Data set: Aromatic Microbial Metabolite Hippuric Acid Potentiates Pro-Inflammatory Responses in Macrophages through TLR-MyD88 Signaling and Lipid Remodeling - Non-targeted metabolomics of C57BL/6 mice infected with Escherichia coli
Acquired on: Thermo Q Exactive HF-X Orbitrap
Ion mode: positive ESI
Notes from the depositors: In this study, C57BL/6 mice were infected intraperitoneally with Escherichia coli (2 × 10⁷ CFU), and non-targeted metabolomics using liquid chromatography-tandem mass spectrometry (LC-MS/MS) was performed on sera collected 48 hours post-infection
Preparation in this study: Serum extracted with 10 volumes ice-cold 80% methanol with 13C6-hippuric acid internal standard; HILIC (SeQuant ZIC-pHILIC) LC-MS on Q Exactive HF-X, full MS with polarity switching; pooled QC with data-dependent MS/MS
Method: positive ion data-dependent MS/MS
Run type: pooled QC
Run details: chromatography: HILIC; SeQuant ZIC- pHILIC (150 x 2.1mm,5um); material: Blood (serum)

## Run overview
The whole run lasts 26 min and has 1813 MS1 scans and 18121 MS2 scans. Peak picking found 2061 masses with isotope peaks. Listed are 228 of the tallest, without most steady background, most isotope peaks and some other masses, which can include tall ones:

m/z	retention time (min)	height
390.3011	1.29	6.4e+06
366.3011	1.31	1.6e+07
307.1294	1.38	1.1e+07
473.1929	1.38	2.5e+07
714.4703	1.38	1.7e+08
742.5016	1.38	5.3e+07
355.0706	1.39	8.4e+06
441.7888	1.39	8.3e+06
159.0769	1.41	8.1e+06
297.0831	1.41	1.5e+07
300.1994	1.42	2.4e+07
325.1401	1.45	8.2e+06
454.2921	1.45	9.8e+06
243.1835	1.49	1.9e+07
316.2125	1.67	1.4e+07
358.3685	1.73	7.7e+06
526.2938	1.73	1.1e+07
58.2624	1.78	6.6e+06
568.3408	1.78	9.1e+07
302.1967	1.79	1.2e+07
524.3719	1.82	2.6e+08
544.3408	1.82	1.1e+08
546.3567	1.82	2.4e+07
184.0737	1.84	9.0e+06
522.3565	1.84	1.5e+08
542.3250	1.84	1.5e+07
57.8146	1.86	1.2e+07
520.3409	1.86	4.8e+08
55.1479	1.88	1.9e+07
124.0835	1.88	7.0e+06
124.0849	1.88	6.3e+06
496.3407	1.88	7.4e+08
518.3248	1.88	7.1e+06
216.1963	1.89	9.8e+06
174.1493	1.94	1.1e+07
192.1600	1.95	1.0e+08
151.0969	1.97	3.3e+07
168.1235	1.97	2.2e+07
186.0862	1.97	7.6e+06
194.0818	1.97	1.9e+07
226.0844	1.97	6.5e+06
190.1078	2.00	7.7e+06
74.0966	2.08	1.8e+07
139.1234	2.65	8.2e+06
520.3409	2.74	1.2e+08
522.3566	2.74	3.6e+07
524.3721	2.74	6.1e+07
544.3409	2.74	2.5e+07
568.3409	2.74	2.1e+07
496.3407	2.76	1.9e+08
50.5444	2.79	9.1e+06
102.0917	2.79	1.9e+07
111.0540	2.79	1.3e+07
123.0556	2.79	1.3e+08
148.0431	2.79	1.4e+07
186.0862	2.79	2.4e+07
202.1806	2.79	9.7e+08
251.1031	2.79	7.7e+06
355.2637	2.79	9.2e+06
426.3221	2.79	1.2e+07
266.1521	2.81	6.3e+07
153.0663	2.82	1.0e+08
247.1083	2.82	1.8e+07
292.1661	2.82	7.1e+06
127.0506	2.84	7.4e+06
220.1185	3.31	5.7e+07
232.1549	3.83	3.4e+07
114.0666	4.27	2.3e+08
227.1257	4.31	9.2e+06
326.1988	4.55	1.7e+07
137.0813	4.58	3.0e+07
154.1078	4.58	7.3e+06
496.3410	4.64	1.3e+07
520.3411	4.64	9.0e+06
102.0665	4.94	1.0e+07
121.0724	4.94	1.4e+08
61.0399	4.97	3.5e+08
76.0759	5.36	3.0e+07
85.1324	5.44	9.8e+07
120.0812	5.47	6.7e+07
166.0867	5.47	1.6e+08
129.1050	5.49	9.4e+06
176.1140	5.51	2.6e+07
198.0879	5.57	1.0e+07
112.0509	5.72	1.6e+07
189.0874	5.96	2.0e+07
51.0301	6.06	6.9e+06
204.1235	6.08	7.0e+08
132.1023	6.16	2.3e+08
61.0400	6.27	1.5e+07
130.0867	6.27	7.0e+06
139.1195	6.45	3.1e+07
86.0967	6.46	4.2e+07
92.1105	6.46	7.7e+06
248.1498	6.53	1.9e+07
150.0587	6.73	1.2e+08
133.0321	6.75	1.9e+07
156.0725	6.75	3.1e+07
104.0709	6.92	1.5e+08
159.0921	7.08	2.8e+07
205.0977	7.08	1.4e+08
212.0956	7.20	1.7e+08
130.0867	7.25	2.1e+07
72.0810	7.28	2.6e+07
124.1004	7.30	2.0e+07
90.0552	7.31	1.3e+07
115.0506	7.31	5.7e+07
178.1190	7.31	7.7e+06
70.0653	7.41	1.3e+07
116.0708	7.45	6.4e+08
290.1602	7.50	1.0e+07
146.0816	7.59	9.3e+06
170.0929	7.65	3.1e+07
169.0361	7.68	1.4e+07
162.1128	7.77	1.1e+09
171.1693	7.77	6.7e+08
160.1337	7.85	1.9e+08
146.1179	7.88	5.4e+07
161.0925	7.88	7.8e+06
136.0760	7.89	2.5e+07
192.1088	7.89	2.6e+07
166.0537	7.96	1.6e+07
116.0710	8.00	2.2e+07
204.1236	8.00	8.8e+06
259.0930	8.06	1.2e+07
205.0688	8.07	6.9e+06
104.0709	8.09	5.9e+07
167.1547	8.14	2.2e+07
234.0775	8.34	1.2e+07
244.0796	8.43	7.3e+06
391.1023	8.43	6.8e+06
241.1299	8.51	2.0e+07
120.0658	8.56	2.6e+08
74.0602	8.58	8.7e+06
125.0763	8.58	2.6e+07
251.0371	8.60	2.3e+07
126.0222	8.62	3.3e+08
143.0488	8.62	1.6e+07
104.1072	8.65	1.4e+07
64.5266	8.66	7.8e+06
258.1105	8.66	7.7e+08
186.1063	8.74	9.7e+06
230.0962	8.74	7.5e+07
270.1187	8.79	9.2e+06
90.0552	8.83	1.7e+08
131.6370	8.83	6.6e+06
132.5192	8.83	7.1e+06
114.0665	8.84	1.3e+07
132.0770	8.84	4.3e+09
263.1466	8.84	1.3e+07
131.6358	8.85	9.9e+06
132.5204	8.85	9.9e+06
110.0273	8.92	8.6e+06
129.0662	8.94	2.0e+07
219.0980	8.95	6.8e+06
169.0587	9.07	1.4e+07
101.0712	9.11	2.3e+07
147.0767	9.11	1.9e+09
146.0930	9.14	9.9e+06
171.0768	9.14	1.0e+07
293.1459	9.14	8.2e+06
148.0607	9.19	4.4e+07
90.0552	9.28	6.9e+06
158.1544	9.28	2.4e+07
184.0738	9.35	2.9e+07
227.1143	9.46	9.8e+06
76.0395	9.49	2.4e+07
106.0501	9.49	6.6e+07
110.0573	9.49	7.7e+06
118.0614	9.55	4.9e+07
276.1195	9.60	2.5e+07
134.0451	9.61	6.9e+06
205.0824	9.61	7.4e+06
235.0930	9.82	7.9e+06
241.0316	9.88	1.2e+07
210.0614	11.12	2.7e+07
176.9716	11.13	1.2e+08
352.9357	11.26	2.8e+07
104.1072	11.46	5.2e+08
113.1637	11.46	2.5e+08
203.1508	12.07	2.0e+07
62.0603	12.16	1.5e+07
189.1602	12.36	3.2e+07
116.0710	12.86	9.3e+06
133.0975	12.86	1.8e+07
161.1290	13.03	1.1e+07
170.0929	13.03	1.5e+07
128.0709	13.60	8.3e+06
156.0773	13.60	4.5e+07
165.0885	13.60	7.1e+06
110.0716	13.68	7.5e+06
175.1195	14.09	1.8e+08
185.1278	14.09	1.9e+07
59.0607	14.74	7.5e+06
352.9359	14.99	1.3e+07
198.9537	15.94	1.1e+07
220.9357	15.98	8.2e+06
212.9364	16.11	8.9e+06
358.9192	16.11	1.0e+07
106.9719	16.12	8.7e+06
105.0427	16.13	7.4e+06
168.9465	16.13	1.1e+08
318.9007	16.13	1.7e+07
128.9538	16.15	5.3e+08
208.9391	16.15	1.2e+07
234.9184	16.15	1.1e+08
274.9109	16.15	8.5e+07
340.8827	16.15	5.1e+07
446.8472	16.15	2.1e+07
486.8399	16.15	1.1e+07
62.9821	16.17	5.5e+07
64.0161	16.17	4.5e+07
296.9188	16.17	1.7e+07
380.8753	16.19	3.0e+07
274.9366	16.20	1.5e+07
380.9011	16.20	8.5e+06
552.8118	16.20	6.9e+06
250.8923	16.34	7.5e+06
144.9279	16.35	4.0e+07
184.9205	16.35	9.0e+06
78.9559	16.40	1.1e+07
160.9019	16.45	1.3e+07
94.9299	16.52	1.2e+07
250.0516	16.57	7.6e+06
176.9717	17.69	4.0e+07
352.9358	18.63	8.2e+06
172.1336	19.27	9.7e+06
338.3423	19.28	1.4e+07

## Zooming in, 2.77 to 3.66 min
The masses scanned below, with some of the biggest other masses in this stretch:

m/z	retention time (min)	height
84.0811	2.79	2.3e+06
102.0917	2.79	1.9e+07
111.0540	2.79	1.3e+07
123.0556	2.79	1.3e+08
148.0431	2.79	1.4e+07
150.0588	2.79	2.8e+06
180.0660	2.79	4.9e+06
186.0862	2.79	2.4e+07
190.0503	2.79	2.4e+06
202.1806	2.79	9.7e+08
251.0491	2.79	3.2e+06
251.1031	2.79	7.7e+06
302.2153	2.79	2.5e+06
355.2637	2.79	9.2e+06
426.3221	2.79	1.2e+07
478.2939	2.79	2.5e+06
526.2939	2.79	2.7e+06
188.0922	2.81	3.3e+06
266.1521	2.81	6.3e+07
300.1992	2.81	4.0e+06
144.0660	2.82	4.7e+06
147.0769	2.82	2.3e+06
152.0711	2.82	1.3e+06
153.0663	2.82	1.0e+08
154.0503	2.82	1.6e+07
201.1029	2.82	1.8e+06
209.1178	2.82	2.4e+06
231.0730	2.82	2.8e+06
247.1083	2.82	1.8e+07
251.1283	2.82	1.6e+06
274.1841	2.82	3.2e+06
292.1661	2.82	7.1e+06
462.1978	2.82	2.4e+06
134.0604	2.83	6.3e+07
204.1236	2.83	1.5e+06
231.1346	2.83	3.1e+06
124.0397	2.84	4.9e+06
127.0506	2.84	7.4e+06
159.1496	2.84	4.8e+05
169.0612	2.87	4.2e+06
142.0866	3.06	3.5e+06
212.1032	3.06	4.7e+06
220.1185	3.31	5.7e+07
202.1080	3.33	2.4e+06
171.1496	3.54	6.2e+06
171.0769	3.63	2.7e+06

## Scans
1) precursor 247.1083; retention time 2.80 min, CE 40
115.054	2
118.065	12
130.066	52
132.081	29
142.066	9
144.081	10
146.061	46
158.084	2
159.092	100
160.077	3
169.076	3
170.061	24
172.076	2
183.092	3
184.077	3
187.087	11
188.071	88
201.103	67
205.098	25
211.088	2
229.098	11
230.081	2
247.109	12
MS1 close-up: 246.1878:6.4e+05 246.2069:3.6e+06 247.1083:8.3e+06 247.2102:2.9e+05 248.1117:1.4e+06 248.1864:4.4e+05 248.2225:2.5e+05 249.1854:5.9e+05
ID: C13H14N2O3, seen as [M+H]+. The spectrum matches N-Acetyltryptophan, c1ccc2c(CC(NC(C)=O)C(=O)O)c[nH]c2c1 (MSI level 2). Compound class: Organic acids and derivatives > Carboxylic acids and derivatives.
Peaks: 247.109 C13H15N2O3+ precursor | 230.081 C13H12NO3+ loss of NH3 | 229.098 C13H13N2O2+ loss of H2O | 205.098 C11H13N2O2+ loss of C2H2O | 201.103 C12H13N2O+ loss of CH2O2 | 188.071 C11H10NO2+ loss of C2H5NO | 187.087 C11H11N2O+ loss of C2H4O2 | 183.092 C12H11N2+ loss of CH2O2 + H2O | 170.061 C11H8NO+ loss of C2H7NO2 | 169.076 C11H9N2+ loss of C2H6O3 | 160.077 C10H10NO+ loss of C3H5NO2 | 159.092 C10H11N2+ tryptophan immonium | 146.061 C9H8NO+ loss of C4H7NO2 | 144.081 C10H10N+ loss of C3H5NO3 | 142.066 C10H8N+ loss of C3H7NO3 | 132.081 C9H10N+ loss of C4H5NO3 | 130.066 C9H8N+ indolylmethyl (quinolinium) | 118.065 C8H8N+ loss of C5H7NO3 | 115.054 C9H7+ loss of C4H8N2O3

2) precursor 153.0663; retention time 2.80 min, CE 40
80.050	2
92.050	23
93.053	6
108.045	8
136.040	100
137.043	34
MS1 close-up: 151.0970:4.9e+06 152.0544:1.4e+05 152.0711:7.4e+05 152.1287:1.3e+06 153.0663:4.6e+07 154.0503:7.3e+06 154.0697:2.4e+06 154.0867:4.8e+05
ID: [M+H]+ of C7H8N2O2; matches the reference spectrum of c1c(C(=N)O)c(=O)ccn1C. Compound class: Pyridines and derivatives.
Peaks: 136.040 C7H6NO2+ loss of NH3 | 108.045 C6H6NO+ loss of CH3NO | 92.050 C6H6N+ loss of CH3NO2 | 80.050 C5H6N+ loss of C2H3NO2

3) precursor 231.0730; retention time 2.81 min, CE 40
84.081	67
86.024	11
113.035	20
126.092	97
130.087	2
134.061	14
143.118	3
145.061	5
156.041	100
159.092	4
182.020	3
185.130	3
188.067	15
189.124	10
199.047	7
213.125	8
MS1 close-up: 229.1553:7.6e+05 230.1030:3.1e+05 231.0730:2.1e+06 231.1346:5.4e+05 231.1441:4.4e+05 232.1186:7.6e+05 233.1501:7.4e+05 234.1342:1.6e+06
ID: C7H11N4O5+; most likely C7H10N4O5 as [M+H]+. No structure assigned. Confidence 0.97.
Peaks: 199.047 C6H7N4O4+ loss of CH4O | 188.067 C6H10N3O4+ loss of HNCO | 156.041 C5H6N3O3+ loss of C2H5NO2 | 145.061 C5H9N2O3+ loss of C2H2N2O2 | 113.035 C4H5N2O2+ loss of C3H6N2O3 | 86.024 C3H4NO2+ loss of C4H7N3O3 | 84.081 C5H10N+ loss of C2HN3O5

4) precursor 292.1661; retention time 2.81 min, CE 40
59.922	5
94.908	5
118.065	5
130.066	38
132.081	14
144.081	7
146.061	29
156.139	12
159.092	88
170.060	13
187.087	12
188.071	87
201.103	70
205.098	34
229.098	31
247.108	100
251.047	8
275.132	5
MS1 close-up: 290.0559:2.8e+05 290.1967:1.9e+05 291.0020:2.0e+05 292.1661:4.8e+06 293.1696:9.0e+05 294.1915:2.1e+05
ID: The ion is C15H22N3O3+. Confidence 1.00. Likely class: Carboxylic acids and derivatives.
Peaks: 247.108 C13H15N2O3+ loss of C2H7N | 229.098 C13H13N2O2+ | 205.098 C11H13N2O2+ loss of C4H9NO | 201.103 C12H13N2O+ loss of C3H9NO2 | 188.071 C11H10NO2+ loss of C4H12N2O | 187.087 C11H11N2O+ loss of C4H11NO2 | 159.092 C10H11N2+ loss of C5H11NO3 | 156.139 C9H18NO+ loss of C6H4N2O2 | 146.061 C9H8NO+ loss of C6H14N2O2 | 144.081 C10H10N+ loss of C5H12N2O3 | 132.081 C9H10N+ loss of C6H12N2O3 | 130.066 C9H8N+ loss of C6H14N2O3 | 118.065 C8H8N+ loss of C7H14N2O3

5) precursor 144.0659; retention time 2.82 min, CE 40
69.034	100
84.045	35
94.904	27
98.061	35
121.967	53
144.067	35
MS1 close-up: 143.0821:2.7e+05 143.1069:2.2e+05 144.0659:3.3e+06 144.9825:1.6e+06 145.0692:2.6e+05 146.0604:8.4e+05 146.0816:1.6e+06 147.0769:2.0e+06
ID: C6H10NO3+; most likely C6H9NO3 as [M+H]+. No structure assigned. Confidence 0.73.
Peaks: 144.067 C6H10NO3+ precursor | 98.061 C5H8NO+ loss of CH2O2 | 84.045 C4H6NO+ loss of C2H4O2 | 69.034 C4H5O+ loss of C2H5NO2
Possible structures for C6H9NO3 [M+H]+ (probability): 2-Butenoylglycine, CC=CC(=O)NCC(=O)O, p=28% | 6-methyl-4-nitrosooxan-2-one, CC1CC(N=O)CC(=O)O1, p=4% | Vinylacetylglycine, C=CCC(=O)NCC(=O)O, p=4% | something else, p=64%

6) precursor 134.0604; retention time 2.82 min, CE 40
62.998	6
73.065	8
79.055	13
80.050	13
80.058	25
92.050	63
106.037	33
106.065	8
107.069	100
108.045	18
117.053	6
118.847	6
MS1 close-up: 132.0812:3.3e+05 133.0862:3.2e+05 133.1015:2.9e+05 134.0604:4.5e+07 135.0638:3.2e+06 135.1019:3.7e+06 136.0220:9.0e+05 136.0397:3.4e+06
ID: The ion is C8H8NO+. Much of the strong signal is not assigned to this ion.

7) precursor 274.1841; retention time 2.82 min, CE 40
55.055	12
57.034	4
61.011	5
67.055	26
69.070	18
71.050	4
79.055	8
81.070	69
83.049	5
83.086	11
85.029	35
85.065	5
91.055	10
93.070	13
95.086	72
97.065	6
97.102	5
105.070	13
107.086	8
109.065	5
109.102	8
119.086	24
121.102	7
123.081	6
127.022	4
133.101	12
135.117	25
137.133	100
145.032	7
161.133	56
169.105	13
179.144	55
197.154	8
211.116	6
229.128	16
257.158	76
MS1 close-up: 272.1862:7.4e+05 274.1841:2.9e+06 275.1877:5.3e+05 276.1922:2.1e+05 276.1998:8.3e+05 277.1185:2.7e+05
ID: The ion is C14H28NO2S+. Confidence 0.96.
Peaks: 257.158 C14H25O2S+ loss of NH3 | 211.116 C12H19OS+ | 197.154 C12H21O2+ loss of C2H7NS | 179.144 C12H19O+ | 169.105 C10H17S+ loss of C4H11NO2 | 161.133 C12H17+ | 145.032 C6H9O2S+ loss of C8H19N | 137.133 C10H17+ loss of C4H11NO2S | 135.117 C10H15+ | 133.101 C10H13+ | 127.022 C6H7OS+ | 123.081 C8H11O+ | 121.102 C9H13+ | 119.086 C9H11+ | 109.102 C8H13+ loss of C6H15NO2S | 109.065 C7H9O+ | 107.086 C8H11+ | 105.070 C8H9+ | 97.102 C7H13+ loss of C7H15NO2S | 97.065 C6H9O+ loss of C8H19NOS | 95.086 C7H11+ loss of C7H17NO2S | 93.070 C7H9+ | 91.055 C7H7+ | 85.065 C5H9O+ loss of C9H19NOS | 85.029 C4H5O2+ loss of C10H23NS | 83.086 C6H11+ loss of C8H17NO2S | 83.049 C5H7O+ loss of C9H21NOS | 81.070 C6H9+ loss of C8H19NO2S | 79.055 C6H7+ | 69.070 C5H9+ | 67.055 C5H7+ | 61.011 C2H5S+ | 57.034 C3H5O+ | 55.055 C4H7+

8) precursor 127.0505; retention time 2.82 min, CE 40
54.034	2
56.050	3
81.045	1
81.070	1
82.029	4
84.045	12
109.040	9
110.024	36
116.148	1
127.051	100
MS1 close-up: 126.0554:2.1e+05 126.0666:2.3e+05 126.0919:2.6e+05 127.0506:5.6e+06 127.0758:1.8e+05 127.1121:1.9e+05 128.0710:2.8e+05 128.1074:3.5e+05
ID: [M+H]+ of Thymine (C5H6N2O2); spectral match. Cc1cnc(O)nc1O. Belongs to Organoheterocyclic compounds > Diazines.
Peaks: 127.051 C5H7N2O2+ precursor | 110.024 C5H4NO2+ loss of NH3 | 109.040 C5H5N2O+ loss of H2O | 84.045 C4H6NO+ loss of HNCO | 82.029 C4H4NO+ loss of CH3NO | 81.045 C4H5N2+ loss of CH2O2 | 56.050 C3H6N+ loss of C2HNO2 | 54.034 C3H4N+ loss of C2H3NO2

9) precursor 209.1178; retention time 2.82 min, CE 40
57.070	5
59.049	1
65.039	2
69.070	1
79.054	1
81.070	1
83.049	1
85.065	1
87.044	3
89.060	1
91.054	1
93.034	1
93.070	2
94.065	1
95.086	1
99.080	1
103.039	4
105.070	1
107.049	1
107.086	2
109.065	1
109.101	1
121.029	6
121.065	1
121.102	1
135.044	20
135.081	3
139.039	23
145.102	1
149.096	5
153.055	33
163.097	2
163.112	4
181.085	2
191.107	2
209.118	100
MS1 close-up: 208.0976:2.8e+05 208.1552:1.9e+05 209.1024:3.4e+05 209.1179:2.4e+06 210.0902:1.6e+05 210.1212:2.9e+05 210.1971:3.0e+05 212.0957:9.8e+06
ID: The ion is C12H17O3+. Confidence 1.00.
Peaks: 209.118 C12H17O3+ precursor | 191.107 C12H15O2+ loss of H2O | 163.112 C11H15O+ loss of CH2O2 | 153.055 C8H9O3+ loss of C4H8 | 149.096 C10H13O+ loss of C2H4O2 | 139.039 C7H7O3+ loss of C5H10 | 135.081 C9H11O+ loss of C3H6O2 | 135.044 C8H7O2+ loss of C4H10O | 121.029 C7H5O2+ loss of C5H12O | 107.086 C8H11+ loss of C4H6O3 | 103.039 C4H7O3+ loss of C8H10 | 93.070 C7H9+ loss of C5H8O3 | 87.044 C4H7O2+ loss of C8H10O | 79.054 C6H7+ loss of C6H10O3 | 65.039 C5H5+ loss of C7H12O3 | 59.049 C3H7O+ loss of C9H10O2 | 57.070 C4H9+ loss of C8H8O3

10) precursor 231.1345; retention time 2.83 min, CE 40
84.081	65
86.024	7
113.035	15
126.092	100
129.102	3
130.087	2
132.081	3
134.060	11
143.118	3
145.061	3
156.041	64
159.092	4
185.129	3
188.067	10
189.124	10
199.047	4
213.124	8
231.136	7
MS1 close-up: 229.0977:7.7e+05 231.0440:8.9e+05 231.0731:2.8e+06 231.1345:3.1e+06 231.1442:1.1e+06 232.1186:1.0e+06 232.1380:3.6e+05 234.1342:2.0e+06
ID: Likely N,N'-Diacetyl-lysine, CC(=O)NCCCCC(NC(C)=O)C(=O)O (C10H18N2O4, [M+H]+). Confidence 0.73. Likely class: Carboxylic acids and derivatives. The spectrum may be mixed.
Peaks: 231.136 C10H19N2O4+ precursor | 213.124 C10H17N2O3+ loss of H2O | 189.124 C8H17N2O3+ loss of C2H2O | 134.060 C8H8NO+ | 126.092 C7H12NO+ loss of C3H7NO3 | 113.035 C4H5N2O2+ loss of C6H14O2 | 86.024 C3H4NO2+ loss of C7H15NO2 | 84.081 C5H10N+ loss of C5H9NO4
Possible structures for C10H18N2O4 [M+H]+ (probability): N,N'-Diacetyl-lysine, CC(=O)NCCCCC(NC(C)=O)C(=O)O, p=73% | something else, p=27%

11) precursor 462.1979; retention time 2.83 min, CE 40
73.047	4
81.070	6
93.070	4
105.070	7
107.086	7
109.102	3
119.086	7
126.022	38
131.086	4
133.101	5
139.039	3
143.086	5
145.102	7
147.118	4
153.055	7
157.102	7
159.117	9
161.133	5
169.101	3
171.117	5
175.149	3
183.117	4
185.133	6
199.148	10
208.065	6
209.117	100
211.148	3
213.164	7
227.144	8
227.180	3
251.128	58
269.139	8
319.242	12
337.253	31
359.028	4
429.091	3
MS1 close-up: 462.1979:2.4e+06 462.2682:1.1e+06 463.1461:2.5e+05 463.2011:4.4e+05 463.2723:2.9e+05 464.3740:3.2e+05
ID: C20H32NO11+; most likely C20H28O11 as [M+NH4]+. No structure assigned. Confidence 0.98.
Peaks: 269.139 C14H21O5+ loss of C6H11NO6 | 251.128 C14H19O4+ | 227.144 C16H19O+ | 213.164 C16H21+ | 209.117 C12H17O3+ | 199.148 C15H19+ | 185.133 C14H17+ | 171.117 C13H15+ | 161.133 C12H17+ | 159.117 C12H15+ | 157.102 C12H13+ | 153.055 C8H9O3+ | 147.118 C11H15+ | 145.102 C11H13+ | 143.086 C11H11+ | 133.101 C10H13+ | 119.086 C9H11+ | 107.086 C8H11+ | 105.070 C8H9+ | 81.070 C6H9+

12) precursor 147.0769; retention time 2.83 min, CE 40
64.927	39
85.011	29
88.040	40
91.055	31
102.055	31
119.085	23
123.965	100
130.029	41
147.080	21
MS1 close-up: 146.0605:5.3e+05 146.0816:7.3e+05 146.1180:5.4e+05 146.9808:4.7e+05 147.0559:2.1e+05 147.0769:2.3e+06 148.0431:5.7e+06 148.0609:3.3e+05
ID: The ion is C5H11N2O3+. A better scan would help confirm this.

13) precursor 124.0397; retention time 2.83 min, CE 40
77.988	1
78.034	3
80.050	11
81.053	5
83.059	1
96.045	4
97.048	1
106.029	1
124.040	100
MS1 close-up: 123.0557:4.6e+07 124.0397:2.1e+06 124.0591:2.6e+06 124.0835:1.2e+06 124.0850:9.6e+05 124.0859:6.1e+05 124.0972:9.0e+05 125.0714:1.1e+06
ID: Likely nicotinic acid, O=C(O)c1cccnc1 (C6H5NO2, [M+H]+). Confidence 0.86. Likely class: Pyridines and derivatives. The spectrum may be mixed.
Peaks: 124.040 C6H6NO2+ precursor | 106.029 C6H4NO+ loss of H2O | 96.045 C5H6NO+ loss of CO | 80.050 C5H6N+ loss of CO2 | 78.034 C5H4N+ loss of CH2O2
Possible structures for C6H5NO2 [M+H]+ (probability): nicotinic acid, O=C(O)c1cccnc1, p=86% | something else, p=14%

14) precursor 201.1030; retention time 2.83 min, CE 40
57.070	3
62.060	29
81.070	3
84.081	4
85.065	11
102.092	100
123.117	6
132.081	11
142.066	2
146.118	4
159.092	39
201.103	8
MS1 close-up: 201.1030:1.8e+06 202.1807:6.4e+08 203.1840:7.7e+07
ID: Elutes with scan 1, whose fragments include this mass, so it may be a piece formed before the scan. Without that clue: The ion is C12H13N2O+.

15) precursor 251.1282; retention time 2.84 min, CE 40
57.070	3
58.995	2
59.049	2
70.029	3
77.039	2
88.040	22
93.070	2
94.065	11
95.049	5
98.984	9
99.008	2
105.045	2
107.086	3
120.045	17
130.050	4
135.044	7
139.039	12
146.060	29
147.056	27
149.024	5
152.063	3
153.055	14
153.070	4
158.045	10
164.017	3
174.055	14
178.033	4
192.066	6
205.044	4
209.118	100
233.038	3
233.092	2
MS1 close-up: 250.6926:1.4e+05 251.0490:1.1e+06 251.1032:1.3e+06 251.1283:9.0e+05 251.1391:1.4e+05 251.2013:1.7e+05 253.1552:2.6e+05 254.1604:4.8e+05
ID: Tentative composition C14H19O4+. Confidence 0.82. The spectrum may be mixed.
Peaks: 209.118 C12H17O3+ loss of C2H2O | 153.055 C8H9O3+ loss of C6H10O | 149.024 C8H5O3+ loss of C6H14O | 139.039 C7H7O3+ loss of C7H12O | 135.044 C8H7O2+ loss of C6H12O2 | 95.049 C6H7O+ loss of C8H12O3
Possible structures (probability): CCCCCc1oc(CCC(=O)O)c(C(=O)O)c1C as [M+H-H2O]+, p=21% | (7-methoxy-2,2-dimethyl-3,4-dihydrochromen-6-yl) acetate, COc1cc2c(cc1OC(C)=O)CCC(C)(C)O2 as [M+H]+, p=17% | something else, p=62%

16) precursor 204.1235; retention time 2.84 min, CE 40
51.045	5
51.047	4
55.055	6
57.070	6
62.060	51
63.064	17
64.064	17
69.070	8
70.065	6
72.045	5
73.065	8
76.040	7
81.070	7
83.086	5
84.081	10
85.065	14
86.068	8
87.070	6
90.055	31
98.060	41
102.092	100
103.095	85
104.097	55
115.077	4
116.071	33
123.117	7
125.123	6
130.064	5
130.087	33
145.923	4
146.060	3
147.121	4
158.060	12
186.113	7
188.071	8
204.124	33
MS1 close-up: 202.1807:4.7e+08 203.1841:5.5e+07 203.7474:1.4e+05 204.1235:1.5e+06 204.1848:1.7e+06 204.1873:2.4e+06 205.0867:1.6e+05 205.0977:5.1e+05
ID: Tentative composition C9H18NO4+. Confidence 0.73. Likely class: Carboxylic acids and derivatives. The spectrum may be mixed.
Peaks: 204.124 C9H18NO4+ precursor | 186.113 C9H16NO3+ loss of H2O | 130.087 C6H12NO2+ loss of C3H6O2 | 116.071 C5H10NO2+ loss of C4H8O2 | 102.092 C5H12NO+ loss of C4H6O3 | 98.060 C5H8NO+ loss of C4H10O3 | 90.055 C3H8NO2+ loss of C6H10O2 | 85.065 C5H9O+ loss of C4H9NO3 | 84.081 C5H10N+ loss of C4H8O4 | 83.086 C6H11+ loss of C3H7NO4 | 81.070 C6H9+ loss of C3H9NO4 | 76.040 C2H6NO2+ loss of C7H12O2 | 73.065 C4H9O+ loss of C5H9NO3 | 72.045 C3H6NO+ loss of C6H12O3 | 70.065 C4H8N+ loss of C5H10O4 | 69.070 C5H9+ loss of C4H9NO4 | 62.060 C2H8NO+ loss of C7H10O3 | 57.070 C4H9+ loss of C5H9NO4 | 55.055 C4H7+ loss of C5H11NO4

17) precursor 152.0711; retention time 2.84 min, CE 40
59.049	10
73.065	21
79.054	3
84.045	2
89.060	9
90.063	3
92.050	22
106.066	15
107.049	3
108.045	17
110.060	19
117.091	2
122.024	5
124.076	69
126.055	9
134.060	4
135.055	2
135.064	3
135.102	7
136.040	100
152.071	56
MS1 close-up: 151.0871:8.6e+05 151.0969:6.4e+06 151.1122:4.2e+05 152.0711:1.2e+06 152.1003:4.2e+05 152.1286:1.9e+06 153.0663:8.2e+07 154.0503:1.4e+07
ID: C8H10NO2+; most likely C8H9NO2 as [M+H]+. No structure assigned. Confidence 0.74. The spectrum may be mixed.
Peaks: 152.071 C8H10NO2+ precursor | 136.040 C7H6NO2+ loss of CH4 | 126.055 C6H8NO2+ loss of C2H2 | 124.076 C7H10NO+ loss of CO | 122.024 C6H4NO2+ loss of C2H6 | 110.060 C6H8NO+ loss of C2H2O | 108.045 C6H6NO+ loss of C2H4O | 106.066 C7H8N+ loss of CH2O2 | 92.050 C6H6N+ loss of C2H4O2 | 59.049 C3H7O+ loss of C5H3NO

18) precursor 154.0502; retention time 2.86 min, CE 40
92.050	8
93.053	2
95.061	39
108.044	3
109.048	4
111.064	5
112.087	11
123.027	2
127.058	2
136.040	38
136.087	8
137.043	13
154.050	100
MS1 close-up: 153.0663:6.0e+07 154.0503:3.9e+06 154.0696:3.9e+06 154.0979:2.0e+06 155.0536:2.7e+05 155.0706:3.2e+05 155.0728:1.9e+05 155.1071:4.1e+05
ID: C7H8NO3+; most likely C7H7NO3 as [M+H]+. No structure assigned. The spectrum may be mixed.

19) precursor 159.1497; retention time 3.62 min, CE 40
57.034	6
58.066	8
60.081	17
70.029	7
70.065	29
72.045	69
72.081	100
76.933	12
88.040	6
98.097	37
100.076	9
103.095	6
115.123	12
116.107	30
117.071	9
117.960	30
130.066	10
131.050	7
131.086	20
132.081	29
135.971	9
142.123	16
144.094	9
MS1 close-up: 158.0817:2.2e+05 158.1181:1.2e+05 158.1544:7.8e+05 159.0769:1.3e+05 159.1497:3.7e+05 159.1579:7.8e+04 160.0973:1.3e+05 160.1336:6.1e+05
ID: C8H19N2O+; most likely C8H18N2O as [M+H]+. No structure assigned. Confidence 0.86. The spectrum may be mixed.
Peaks: 142.123 C8H16NO+ loss of NH3 | 116.107 C6H14NO+ loss of C2H5N | 115.123 C6H15N2+ loss of C2H4O | 100.076 C5H10NO+ loss of C3H9N | 98.097 C6H12N+ loss of C2H7NO | 72.081 C4H10N+ loss of C4H9NO | 72.045 C3H6NO+ loss of C5H13N | 70.065 C4H8N+ loss of C4H11NO | 70.029 C3H4NO+ | 60.081 C3H10N+ loss of C5H9NO | 58.066 C3H8N+ loss of C5H11NO | 57.034 C3H5O+ loss of C5H14N2

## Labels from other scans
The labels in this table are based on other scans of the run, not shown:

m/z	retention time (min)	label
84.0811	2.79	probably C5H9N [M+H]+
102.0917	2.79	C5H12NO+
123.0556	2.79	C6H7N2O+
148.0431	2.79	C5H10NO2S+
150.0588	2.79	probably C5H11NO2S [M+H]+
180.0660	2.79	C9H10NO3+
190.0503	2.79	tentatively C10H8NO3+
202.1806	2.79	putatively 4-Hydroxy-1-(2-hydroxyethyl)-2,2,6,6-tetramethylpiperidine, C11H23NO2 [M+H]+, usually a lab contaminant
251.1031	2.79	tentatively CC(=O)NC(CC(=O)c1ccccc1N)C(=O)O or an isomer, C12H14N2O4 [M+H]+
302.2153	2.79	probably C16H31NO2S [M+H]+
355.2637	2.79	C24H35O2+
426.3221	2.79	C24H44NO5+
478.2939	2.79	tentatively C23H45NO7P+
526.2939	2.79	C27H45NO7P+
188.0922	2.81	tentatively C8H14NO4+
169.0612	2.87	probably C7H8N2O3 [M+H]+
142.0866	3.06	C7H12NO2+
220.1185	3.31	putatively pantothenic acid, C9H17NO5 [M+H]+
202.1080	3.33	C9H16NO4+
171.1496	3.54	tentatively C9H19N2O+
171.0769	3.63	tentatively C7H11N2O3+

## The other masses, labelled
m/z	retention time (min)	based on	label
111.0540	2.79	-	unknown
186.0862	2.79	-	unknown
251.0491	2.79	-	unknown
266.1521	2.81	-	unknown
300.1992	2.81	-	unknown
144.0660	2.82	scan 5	probably C6H9NO3 [M+H]+
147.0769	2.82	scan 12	probably C5H11N2O3+
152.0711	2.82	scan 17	probably C8H9NO2 [M+H]+ (the spectrum may be mixed)
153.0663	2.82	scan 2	putatively Cn1ccc(=O)c(C(=N)O)c1, C7H8N2O2 [M+H]+
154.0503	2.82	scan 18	probably C7H7NO3 [M+H]+ (the spectrum may be mixed)
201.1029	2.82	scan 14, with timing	C12H13N2O+, probably an in-source fragment of the molecule that gives 247.1083 (putatively N-Acetyltryptophan)
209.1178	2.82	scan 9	C12H17O3+
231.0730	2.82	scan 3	probably C7H10N4O5 [M+H]+
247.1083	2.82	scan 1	putatively N-Acetyltryptophan, C13H14N2O3 [M+H]+
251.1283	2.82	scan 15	tentatively C14H19O4+ (the spectrum may be mixed)
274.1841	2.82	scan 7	C14H28NO2S+
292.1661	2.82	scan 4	C15H22N3O3+
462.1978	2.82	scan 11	probably C20H28O11 [M+NH4]+
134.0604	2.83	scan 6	probably C8H8NO+ (the spectrum may be mixed)
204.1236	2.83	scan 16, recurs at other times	tentatively C9H18NO4+ (the spectrum may be mixed) (perhaps background, or a peak's tail)
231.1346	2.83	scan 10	likely N,N'-Diacetyl-lysine, C10H18N2O4 [M+H]+ (the spectrum may be mixed)
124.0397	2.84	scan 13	likely nicotinic acid, C6H5NO2 [M+H]+ (the spectrum may be mixed)
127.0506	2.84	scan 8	putatively Thymine, C5H6N2O2 [M+H]+
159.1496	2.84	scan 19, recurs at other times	probably C8H18N2O [M+H]+ (the spectrum may be mixed) (perhaps background, or a peak's tail)
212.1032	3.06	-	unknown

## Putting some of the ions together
- At 2.82 min, 2 masses probably come from one molecule, putatively N-Acetyltryptophan (C13H14N2O3): 247.1083 [M+H]+ and 201.1029 fragment.